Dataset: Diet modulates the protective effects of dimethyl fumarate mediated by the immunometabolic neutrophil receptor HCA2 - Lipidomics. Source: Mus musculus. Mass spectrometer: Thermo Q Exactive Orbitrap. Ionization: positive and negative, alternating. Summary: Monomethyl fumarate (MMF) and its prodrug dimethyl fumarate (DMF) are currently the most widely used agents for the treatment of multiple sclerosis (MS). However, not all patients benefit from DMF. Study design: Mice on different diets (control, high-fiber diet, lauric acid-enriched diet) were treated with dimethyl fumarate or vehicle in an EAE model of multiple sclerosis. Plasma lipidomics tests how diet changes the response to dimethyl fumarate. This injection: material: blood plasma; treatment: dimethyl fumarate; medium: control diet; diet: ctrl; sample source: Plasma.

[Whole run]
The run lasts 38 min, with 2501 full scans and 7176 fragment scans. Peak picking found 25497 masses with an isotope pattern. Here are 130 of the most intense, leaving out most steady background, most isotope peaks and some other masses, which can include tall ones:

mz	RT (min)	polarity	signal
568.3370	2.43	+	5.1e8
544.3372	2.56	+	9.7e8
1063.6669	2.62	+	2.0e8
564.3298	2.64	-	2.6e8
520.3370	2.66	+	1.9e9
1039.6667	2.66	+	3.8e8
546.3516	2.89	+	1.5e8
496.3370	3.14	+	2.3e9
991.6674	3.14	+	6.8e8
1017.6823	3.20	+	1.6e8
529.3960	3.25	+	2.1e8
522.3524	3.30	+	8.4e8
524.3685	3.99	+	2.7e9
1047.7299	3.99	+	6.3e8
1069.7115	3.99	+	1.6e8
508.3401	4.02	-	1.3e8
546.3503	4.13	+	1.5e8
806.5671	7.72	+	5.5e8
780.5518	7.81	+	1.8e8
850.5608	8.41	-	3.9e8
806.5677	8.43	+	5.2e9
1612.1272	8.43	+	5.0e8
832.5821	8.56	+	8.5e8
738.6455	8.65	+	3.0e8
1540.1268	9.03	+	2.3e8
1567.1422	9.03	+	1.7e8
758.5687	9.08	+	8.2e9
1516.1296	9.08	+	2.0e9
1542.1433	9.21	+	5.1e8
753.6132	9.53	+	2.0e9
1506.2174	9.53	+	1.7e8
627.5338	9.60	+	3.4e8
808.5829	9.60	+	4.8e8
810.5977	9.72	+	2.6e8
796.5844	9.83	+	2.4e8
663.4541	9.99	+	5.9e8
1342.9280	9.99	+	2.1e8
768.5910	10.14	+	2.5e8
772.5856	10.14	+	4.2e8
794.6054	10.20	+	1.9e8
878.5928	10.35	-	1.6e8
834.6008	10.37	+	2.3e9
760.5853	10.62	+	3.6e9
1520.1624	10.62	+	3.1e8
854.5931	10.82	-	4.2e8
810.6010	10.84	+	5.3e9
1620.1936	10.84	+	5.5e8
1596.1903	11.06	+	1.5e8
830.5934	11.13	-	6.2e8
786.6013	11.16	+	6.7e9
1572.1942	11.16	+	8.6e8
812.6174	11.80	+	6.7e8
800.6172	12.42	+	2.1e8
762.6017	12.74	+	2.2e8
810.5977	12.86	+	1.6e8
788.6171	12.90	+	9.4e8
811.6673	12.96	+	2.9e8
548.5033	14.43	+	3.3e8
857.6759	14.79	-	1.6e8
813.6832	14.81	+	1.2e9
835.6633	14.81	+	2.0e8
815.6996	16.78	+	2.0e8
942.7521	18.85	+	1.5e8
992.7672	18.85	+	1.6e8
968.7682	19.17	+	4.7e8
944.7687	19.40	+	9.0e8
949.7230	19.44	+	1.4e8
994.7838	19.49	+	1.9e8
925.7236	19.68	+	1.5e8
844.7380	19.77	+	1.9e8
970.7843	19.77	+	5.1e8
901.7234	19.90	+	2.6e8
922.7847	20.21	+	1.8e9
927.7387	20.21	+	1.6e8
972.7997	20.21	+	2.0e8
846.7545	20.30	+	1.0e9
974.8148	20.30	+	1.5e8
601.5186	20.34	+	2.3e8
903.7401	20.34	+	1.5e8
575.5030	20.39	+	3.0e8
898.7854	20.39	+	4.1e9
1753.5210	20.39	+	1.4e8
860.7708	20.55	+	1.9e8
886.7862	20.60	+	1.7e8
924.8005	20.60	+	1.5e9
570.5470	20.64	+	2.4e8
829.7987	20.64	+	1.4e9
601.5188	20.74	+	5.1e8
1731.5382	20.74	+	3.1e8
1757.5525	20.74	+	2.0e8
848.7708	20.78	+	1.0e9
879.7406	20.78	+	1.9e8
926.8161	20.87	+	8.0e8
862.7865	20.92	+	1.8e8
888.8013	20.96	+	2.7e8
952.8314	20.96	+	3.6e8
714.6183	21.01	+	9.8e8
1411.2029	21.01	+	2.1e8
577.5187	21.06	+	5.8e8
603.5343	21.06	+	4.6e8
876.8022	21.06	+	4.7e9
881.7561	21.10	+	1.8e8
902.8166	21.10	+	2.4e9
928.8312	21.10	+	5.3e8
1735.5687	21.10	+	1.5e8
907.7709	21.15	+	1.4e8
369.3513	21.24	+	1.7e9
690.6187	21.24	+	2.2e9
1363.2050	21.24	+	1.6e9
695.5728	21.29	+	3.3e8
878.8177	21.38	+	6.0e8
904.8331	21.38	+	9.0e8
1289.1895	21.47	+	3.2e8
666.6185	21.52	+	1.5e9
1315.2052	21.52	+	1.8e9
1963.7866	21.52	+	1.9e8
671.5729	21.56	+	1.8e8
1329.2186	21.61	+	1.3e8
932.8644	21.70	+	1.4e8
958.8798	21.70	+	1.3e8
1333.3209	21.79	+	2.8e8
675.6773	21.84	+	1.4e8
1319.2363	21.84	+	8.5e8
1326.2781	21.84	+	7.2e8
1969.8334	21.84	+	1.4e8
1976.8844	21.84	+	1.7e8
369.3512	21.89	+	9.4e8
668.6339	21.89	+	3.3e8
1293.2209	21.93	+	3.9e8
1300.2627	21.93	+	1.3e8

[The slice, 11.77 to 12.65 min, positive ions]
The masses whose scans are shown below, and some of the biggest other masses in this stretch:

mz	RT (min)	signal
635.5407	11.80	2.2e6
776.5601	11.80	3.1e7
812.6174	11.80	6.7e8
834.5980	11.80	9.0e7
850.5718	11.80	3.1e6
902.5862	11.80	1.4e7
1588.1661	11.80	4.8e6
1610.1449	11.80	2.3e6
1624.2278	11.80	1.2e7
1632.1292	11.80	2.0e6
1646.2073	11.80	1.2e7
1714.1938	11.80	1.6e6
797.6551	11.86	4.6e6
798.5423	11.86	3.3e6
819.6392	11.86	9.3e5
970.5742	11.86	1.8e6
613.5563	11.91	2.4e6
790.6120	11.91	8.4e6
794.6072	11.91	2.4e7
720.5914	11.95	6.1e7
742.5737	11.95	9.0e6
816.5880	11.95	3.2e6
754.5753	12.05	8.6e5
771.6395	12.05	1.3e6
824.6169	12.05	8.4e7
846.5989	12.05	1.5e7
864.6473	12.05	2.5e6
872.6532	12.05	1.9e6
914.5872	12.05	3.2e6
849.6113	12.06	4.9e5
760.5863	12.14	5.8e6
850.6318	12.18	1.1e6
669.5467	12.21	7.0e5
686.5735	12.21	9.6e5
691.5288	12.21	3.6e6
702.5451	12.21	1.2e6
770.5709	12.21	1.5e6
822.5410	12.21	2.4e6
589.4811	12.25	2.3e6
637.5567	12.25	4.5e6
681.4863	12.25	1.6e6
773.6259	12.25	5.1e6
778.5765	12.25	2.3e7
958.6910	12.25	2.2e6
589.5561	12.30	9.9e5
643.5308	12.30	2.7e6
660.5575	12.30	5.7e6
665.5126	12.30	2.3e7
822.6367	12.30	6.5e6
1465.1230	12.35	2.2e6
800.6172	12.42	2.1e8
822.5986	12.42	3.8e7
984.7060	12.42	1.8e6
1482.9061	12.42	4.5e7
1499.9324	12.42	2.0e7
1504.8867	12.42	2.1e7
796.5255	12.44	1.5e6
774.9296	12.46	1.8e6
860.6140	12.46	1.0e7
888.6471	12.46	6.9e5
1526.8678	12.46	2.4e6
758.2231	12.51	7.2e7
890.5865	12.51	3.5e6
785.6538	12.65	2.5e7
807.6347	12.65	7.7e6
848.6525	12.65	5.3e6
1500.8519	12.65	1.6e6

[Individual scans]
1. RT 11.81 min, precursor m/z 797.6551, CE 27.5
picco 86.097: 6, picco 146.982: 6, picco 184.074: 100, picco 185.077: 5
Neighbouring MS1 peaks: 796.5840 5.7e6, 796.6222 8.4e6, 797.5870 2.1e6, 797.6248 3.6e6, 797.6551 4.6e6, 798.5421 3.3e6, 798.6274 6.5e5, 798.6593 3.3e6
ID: Lipid SM 41:3;O2 (C46H89N2O6P, [M+H]+); chains and positions are not fixed. Confidence 0.98.
Fragment ions: 86.097 = C5H12N+; 184.074 = C5H15NO4P+

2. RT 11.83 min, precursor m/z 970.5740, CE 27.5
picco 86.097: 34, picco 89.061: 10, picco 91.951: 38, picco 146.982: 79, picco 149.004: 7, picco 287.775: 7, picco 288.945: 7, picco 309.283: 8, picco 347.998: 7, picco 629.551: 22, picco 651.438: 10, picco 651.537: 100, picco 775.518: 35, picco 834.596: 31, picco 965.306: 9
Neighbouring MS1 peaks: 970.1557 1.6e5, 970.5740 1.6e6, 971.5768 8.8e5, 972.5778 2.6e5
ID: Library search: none. No confident formula. Small ions: 89.061 C4H9O2+, 86.097 C5H12N+.

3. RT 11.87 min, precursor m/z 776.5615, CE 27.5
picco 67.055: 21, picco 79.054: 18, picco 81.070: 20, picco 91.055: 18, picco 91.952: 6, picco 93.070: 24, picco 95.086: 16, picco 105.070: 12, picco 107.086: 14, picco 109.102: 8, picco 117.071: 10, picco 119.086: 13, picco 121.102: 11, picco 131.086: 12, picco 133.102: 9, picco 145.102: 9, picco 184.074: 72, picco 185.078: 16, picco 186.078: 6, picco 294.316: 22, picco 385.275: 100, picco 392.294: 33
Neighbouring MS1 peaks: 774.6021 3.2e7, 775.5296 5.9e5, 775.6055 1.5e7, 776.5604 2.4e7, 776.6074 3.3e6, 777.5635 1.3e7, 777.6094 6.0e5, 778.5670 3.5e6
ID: Ion formula C45H79NO7P+; adduct and structure open. Confidence 1.00. Likely class: Glycerophospholipids.
Fragment ions: 67.055 = C5H7+; 79.054 = C6H7+; 81.070 = C6H9+; 91.055 = C7H7+; 93.070 = C7H9+; 95.086 = C7H11+; 105.070 = C8H9+; 107.086 = C8H11+; 109.102 = C8H13+; 117.071 = C9H9+; 119.086 = C9H11+; 121.102 = C9H13+; 131.086 = C10H11+; 133.102 = C10H13+; 145.102 = C11H13+; 184.074 = C5H15NO4P+; 294.316 = C20H40N+

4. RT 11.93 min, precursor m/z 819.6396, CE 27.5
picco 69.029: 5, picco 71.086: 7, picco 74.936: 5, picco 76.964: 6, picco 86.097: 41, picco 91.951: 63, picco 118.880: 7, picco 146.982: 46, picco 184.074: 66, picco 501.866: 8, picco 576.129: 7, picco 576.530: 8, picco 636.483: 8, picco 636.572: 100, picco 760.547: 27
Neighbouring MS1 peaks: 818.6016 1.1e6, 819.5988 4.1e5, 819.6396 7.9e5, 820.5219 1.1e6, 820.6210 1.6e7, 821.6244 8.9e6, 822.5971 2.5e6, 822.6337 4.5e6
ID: Comes out with scan 1, and the two masses fit one molecule, C46H89N2O6P, as [M+H]+ there and [M+Na]+ here. Probably SM 41:3;O2, C46H89N2O6P, as [M+Na]+. This ion alone may not settle the call. Confidence 0.88.
Fragment ions: 71.086 = C5H11+; 86.097 = C5H12N+; 146.982 = C2H5NaO4P+

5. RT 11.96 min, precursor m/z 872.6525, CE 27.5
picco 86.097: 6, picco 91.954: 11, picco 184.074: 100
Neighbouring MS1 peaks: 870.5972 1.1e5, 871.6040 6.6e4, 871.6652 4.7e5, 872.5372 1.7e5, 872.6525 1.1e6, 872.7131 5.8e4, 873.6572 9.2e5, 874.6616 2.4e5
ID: Probably PC O-44:8, C52H90NO7P, as [M+H]+. This scan alone may not settle the call. Confidence 0.77.
Fragment ions: 86.097 = C5H12N+; 184.074 = C5H15NO4P+

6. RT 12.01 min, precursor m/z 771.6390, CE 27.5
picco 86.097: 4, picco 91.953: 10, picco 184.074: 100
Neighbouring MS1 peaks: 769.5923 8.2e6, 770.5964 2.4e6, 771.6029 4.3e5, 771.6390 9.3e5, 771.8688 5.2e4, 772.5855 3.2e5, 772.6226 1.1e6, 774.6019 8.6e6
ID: sphingomyelin; SM 39:2;O2; C44H87N2O6P; [M+H]+. Only the total of carbons and double bonds is known.
Fragment ions: 86.097 = C5H12N+; 184.074 = C5H15NO4P+

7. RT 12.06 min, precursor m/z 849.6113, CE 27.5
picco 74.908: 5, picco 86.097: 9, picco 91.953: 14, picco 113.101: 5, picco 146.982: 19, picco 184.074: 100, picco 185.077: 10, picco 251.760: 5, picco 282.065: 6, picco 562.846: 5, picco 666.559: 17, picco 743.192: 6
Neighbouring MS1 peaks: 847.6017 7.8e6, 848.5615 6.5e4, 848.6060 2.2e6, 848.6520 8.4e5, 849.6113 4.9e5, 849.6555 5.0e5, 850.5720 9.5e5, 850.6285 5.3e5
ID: Ion formula C46H87N2NaO8P+; adduct and structure open. This ion alone may not settle the call. Confidence 0.95.
Fragment ions: 86.097 = C5H12N+; 146.982 = C2H5NaO4P+

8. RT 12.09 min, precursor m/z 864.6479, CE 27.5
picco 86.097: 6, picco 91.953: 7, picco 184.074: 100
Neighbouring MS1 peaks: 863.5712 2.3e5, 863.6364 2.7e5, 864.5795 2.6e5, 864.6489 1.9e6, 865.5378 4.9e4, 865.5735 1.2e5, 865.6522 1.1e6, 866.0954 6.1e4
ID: Ion C50H91NO8P+, likely [M+H]+ of C50H90NO8P; structure open. Confidence 0.95. Likely class: Glycerophospholipids.
Fragment ions: 86.097 = C5H12N+; 184.074 = C5H15NO4P+

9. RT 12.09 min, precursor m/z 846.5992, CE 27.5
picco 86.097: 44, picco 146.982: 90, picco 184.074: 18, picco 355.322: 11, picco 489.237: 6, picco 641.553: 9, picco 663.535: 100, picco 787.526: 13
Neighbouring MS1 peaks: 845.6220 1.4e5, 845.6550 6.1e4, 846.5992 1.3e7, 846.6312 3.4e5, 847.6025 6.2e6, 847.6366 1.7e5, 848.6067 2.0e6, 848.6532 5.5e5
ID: Ion formula C47H86NNaO8P+; adduct and structure open. Confidence 0.97. Likely class: Glycerophospholipids.
Fragment ions: 86.097 = C5H12N+; 146.982 = C2H5NaO4P+; 355.322 = C22H43O3+; 489.237 = C25H39NaO6P+; 787.526 = C44H77NaO8P+

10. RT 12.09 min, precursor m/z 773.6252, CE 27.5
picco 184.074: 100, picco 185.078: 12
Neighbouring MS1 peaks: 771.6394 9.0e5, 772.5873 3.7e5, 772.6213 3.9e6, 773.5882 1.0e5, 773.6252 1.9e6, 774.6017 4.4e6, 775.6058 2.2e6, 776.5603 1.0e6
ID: Probably PC O-36:2, C44H86NO7P, as [M+H]+. The selected precursor is its M+1 isotope peak. Confidence 0.83.

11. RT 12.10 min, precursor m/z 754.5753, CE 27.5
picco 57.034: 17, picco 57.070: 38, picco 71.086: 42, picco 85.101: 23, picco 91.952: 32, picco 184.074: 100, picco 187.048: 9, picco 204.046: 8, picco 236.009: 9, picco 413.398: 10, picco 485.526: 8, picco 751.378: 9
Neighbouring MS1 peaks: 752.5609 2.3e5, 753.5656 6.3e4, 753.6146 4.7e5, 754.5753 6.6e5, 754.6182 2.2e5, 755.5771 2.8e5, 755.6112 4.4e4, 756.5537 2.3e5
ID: Ion formula C43H81NO7P+; adduct and structure open. Confidence 0.98. Likely class: Glycerophospholipids. This scan alone may not settle the call.
Fragment ions: 57.034 = C3H5O+; 57.070 = C4H9+; 71.086 = C5H11+; 85.101 = C6H13+; 184.074 = C5H15NO4P+; 413.398 = C26H53O3+

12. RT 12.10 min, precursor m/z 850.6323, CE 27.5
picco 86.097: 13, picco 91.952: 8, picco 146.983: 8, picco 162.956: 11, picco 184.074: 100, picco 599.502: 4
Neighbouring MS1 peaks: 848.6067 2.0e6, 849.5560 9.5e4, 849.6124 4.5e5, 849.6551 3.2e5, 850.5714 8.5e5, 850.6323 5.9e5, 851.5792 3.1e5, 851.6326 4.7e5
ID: Ion C49H89NO8P+, likely [M+H]+ of C49H88NO8P; structure open. Confidence 0.91. Likely class: Glycerophospholipids.
Fragment ions: 86.097 = C5H12N+; 184.074 = C5H15NO4P+; 599.502 = C39H67O4+

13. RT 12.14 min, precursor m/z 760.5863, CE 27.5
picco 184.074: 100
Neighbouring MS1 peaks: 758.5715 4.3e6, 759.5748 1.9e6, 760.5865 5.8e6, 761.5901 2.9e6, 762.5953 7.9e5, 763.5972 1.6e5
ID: Ion C42H83NO8P+, likely [M+H]+ of C42H82NO8P; structure open. Confidence 0.94. Likely class: Glycerophospholipids.
Fragment ions: 184.074 = C5H15NO4P+

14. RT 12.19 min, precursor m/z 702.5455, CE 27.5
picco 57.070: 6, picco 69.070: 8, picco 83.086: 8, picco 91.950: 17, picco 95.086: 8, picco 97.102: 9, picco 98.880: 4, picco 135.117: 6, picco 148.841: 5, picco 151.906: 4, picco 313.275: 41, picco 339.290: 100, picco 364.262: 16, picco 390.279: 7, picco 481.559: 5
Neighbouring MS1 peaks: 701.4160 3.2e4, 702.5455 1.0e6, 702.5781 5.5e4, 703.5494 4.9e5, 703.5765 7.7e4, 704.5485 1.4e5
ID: Ion formula C39H77NO7P+; adduct and structure open. Confidence 0.99. Likely class: Glycerophospholipids.
Fragment ions: 57.070 = C4H9+; 69.070 = C5H9+; 83.086 = C6H11+; 95.086 = C7H11+; 97.102 = C7H13+; 135.117 = C10H15+; 313.275 = C19H37O3+; 339.290 = C21H39O3+; 390.279 = C20H41NO4P+

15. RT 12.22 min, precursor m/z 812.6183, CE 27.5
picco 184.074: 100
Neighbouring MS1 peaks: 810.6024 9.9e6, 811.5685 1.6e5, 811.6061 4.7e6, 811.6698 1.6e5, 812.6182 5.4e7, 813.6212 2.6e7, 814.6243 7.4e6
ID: Ion C46H87NO8P+, likely [M+H]+ of C46H86NO8P; structure open. Confidence 0.95. Likely class: Glycerophospholipids.
Fragment ions: 184.074 = C5H15NO4P+

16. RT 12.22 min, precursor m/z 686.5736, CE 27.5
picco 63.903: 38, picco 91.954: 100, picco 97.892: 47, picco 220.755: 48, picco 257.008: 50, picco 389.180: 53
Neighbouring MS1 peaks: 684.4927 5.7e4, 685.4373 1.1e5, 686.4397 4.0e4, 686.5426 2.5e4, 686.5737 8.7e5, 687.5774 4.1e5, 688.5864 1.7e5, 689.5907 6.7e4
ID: Reads as inorganic or metal-containing ion. Confidence 0.65.

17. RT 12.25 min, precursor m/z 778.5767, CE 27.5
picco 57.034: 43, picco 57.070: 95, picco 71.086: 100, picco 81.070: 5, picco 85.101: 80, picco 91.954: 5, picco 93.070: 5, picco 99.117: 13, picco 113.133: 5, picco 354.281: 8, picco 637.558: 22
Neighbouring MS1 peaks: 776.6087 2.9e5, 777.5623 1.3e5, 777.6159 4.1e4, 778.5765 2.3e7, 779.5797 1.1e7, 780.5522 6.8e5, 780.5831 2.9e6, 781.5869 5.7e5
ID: Ion formula C45H81NO7P+; adduct and structure open. Confidence 0.91. Likely class: Glycerophospholipids.
Fragment ions: 57.034 = C3H5O+; 57.070 = C4H9+; 71.086 = C5H11+; 81.070 = C6H9+; 85.101 = C6H13+; 93.070 = C7H9+; 99.117 = C7H15+; 113.133 = C8H17+; 637.558 = C43H73O3+

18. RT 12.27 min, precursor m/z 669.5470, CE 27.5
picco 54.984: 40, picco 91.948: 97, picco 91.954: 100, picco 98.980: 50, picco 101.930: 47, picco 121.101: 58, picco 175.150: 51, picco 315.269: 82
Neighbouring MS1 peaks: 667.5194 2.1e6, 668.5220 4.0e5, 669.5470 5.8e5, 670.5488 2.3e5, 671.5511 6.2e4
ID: Ion formula probably C43H73O5+. Much of the strong signal is not assigned to this ion.

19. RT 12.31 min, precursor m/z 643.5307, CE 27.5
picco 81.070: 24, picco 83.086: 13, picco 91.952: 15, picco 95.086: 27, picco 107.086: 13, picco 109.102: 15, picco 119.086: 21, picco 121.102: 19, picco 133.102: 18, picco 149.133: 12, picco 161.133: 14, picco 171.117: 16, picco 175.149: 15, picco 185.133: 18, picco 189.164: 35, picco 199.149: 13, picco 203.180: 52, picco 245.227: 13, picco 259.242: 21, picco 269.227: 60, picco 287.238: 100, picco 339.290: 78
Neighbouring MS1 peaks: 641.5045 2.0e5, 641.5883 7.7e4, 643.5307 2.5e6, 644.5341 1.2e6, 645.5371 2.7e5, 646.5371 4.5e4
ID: Ion C41H71O5+, likely [M+H]+ of C41H70O5; structure open. Confidence 0.97. Likely class: Glycerolipids.
Fragment ions: 81.070 = C6H9+; 83.086 = C6H11+; 95.086 = C7H11+; 107.086 = C8H11+; 109.102 = C8H13+; 119.086 = C9H11+; 121.102 = C9H13+; 133.102 = C10H13+; 149.133 = C11H17+; 161.133 = C12H17+; 171.117 = C13H15+; 175.149 = C13H19+; 185.133 = C14H17+; 189.164 = C14H21+; 199.149 = C15H19+; 203.180 = C15H23+; 245.227 = C18H29+; 259.242 = C19H31+; 269.227 = C20H29+; 287.238 = C20H31O+; 339.290 = C21H39O3+

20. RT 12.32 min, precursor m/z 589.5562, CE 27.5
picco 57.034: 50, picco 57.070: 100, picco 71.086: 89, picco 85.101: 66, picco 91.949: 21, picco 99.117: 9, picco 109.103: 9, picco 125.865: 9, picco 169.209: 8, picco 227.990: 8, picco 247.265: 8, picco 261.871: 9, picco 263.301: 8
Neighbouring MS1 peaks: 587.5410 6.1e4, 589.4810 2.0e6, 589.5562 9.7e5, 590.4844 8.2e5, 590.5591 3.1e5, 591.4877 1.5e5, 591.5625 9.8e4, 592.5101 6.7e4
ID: Ion formula C39H73O3+; adduct and structure open. Confidence 0.96.
Fragment ions: 57.034 = C3H5O+; 57.070 = C4H9+; 71.086 = C5H11+; 85.101 = C6H13+; 99.117 = C7H15+; 109.103 = C8H13+

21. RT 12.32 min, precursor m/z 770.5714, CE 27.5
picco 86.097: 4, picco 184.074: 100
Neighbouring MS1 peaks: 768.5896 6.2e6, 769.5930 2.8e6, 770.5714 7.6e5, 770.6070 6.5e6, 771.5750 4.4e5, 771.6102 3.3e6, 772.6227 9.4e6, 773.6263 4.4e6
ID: Ion formula probably C43H81NO8P+.
Fragment ions: 86.097 = C5H12N+; 184.074 = C5H15NO4P+

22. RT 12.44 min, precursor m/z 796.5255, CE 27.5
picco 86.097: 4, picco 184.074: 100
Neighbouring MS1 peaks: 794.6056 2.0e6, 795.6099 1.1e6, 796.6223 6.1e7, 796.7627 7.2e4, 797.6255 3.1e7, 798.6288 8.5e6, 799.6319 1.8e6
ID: Probably PC 34:2, C42H80NO8P, as [M+K]+. This ion alone may not settle the call. Confidence 0.87. The spectrum may be mixed.
Fragment ions: 86.097 = C5H12N+

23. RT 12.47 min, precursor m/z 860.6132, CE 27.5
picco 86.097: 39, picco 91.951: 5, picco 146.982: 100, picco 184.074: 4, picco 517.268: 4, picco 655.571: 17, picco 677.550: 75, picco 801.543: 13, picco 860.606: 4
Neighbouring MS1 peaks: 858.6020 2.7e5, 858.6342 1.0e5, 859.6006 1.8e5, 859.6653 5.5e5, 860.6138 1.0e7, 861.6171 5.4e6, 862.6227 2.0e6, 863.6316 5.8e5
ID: Ion formula probably C48H88NNaO8P+. Confidence 0.61.
Fragment ions: 86.097 = C5H12N+; 146.982 = C2H5NaO4P+; 517.268 = C27H43NaO6P+; 801.543 = C45H79NaO8P+

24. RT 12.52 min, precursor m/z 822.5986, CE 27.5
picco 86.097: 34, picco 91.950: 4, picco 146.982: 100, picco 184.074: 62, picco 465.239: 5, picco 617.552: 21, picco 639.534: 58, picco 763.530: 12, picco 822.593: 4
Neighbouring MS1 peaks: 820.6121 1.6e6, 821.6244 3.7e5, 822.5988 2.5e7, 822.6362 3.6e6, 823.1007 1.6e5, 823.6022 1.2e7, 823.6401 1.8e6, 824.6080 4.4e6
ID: Ion formula probably C45H86NNaO8P+.
Fragment ions: 86.097 = C5H12N+; 146.982 = C2H5NaO4P+; 465.239 = C23H39NaO6P+; 763.530 = C42H77NaO8P+; 822.593 = precursor

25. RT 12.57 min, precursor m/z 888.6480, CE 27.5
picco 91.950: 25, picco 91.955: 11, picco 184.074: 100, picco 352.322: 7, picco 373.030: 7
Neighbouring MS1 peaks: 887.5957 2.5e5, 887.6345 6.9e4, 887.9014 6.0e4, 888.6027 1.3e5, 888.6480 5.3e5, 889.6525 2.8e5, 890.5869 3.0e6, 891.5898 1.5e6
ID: Lipid: PC 44:7 (C52H90NO8P, [M+H]+).
Fragment ions: 184.074 = C5H15NO4P+; 352.322 = C22H42NO2+

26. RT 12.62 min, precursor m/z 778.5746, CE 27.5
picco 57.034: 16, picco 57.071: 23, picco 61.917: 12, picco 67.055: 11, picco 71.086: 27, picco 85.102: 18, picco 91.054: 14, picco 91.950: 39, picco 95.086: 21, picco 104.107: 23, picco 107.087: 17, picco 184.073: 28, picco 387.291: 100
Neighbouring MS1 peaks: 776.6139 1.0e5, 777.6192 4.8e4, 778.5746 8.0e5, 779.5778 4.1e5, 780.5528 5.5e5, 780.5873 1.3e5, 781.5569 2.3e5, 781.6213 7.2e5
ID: Ion formula C45H81NO7P+; adduct and structure open. Confidence 0.94. Likely class: Glycerophospholipids.
Fragment ions: 57.034 = C3H5O+; 57.071 = C4H9+; 67.055 = C5H7+; 71.086 = C5H11+; 85.102 = C6H13+; 91.054 = C7H7+; 95.086 = C7H11+; 104.107 = C5H14NO+; 107.087 = C8H11+; 184.073 = C5H15NO4P+; 387.291 = C25H39O3+

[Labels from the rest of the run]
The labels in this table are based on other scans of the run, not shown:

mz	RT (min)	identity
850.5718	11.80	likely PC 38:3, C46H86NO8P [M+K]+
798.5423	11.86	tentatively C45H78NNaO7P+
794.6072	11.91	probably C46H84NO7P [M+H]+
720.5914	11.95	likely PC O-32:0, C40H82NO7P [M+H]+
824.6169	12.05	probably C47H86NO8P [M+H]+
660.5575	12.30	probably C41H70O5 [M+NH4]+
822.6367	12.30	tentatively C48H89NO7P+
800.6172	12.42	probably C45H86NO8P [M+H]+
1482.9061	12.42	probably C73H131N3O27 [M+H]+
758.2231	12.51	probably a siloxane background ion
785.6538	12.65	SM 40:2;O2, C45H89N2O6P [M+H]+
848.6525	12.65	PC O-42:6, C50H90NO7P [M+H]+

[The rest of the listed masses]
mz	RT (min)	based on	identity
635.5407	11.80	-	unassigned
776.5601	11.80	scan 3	C45H79NO7P+
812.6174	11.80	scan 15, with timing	probably [M+H]+ of the molecule that gives 850.5718 (likely PC 38:3)
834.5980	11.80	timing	probably [M+Na]+ of the molecule that gives 850.5718 (likely PC 38:3)
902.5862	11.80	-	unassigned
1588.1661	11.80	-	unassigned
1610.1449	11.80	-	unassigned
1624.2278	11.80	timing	probably [2M+H]+ of the molecule that gives 850.5718 (likely PC 38:3)
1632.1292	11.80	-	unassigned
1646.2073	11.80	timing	probably [2M+Na]+ of the molecule that gives 850.5718 (likely PC 38:3)
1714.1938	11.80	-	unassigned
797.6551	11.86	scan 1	SM 41:3;O2, C46H89N2O6P [M+H]+
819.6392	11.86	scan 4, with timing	probably [M+Na]+ of the molecule that gives 797.6551 (SM 41:3;O2)
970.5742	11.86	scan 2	unassigned
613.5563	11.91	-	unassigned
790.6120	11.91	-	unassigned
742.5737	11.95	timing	probably [M+Na]+ of the molecule that gives 720.5914 (likely PC O-32:0)
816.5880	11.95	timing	probably [M+Na]+ of the molecule that gives 794.6072 (C46H84NO7P)
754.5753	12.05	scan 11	probably C43H81NO7P+
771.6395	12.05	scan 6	SM 39:2;O2, C44H87N2O6P [M+H]+
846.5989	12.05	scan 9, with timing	probably [M+Na]+ of the molecule that gives 824.6169 (C47H86NO8P)
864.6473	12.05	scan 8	probably C50H90NO8P [M+H]+
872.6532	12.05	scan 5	likely PC O-44:8, C52H90NO7P [M+H]+
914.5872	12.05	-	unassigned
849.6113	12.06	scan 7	probably C46H87N2NaO8P+
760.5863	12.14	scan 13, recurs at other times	probably C42H82NO8P [M+H]+ (perhaps background, or a peak's tail)
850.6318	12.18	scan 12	probably C49H88NO8P [M+H]+
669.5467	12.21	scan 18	tentatively C43H73O5+ (the spectrum may be mixed)
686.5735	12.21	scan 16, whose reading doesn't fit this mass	unassigned
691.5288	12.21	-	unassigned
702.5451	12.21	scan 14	C39H77NO7P+
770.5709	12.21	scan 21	tentatively C43H81NO8P+
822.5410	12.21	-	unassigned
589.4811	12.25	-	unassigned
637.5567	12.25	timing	probably an in-source fragment of the molecule that gives 778.5765 (C45H81NO7P+)
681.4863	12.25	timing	probably [M+K]+ of the molecule that gives 643.5308 (C41H70O5)
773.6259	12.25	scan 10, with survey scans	probably an isotope peak of 772.6224
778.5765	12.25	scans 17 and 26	C45H81NO7P+
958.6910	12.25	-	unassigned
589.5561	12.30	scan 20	C39H73O3+
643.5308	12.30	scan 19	probably C41H70O5 [M+H]+
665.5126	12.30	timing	probably [M+Na]+ of the molecule that gives 643.5308 (C41H70O5)
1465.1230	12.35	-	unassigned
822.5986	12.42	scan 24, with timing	probably [M+Na]+ of the molecule that gives 800.6172 (C45H86NO8P)
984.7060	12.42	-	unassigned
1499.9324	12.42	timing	probably [M+NH4]+ of the molecule that gives 1482.9061 (C73H131N3O27)
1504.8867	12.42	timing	probably [M+Na]+ of the molecule that gives 1482.9061 (C73H131N3O27)
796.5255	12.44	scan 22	likely PC 34:2, C42H80NO8P [M+K]+ (the spectrum may be mixed)
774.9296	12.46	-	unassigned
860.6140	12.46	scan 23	tentatively C48H88NNaO8P+
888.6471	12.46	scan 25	PC 44:7, C52H90NO8P [M+H]+
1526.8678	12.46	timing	probably [M+2Na-H]+ of the molecule that gives 1482.9061 (C73H131N3O27)
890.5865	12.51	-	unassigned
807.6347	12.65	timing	probably [M+Na]+ of the molecule that gives 785.6538 (SM 40:2;O2)
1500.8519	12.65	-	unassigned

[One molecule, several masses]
- At 11.80 min, 5 masses probably come from one molecule, likely PC 38:3 (C46H86NO8P): 850.5718 [M+K]+, 812.6174 [M+H]+, 834.5980 [M+Na]+, 1624.2278 [2M+H]+ and 1646.2073 [2M+Na]+.
- At 11.86 min, 2 masses probably come from one molecule, SM 41:3;O2 (C46H89N2O6P): 797.6551 [M+H]+ and 819.6392 [M+Na]+.
- At 11.91 min, 2 masses probably come from one molecule, C46H84NO7P: 794.6072 [M+H]+ and 816.5880 [M+Na]+.
- At 11.95 min, 2 masses probably come from one molecule, likely PC O-32:0 (C40H82NO7P): 720.5914 [M+H]+ and 742.5737 [M+Na]+.
- At 12.05 min, 2 masses probably come from one molecule, C47H86NO8P: 824.6169 [M+H]+ and 846.5989 [M+Na]+.
- At 12.30 min, 3 masses probably come from one molecule, C41H70O5: 643.5308 [M+H]+, 665.5126 [M+Na]+ and 681.4863 [M+K]+.
- At 12.42 min, 2 masses probably come from one molecule, C45H86NO8P: 800.6172 [M+H]+ and 822.5986 [M+Na]+.
- At 12.42 min, 4 masses probably come from one molecule, C73H131N3O27: 1482.9061 [M+H]+, 1504.8867 [M+Na]+, 1499.9324 [M+NH4]+ and 1526.8678 [M+2Na-H]+.
- At 12.65 min, 2 masses probably come from one molecule, SM 40:2;O2 (C45H89N2O6P): 785.6538 [M+H]+ and 807.6347 [M+Na]+.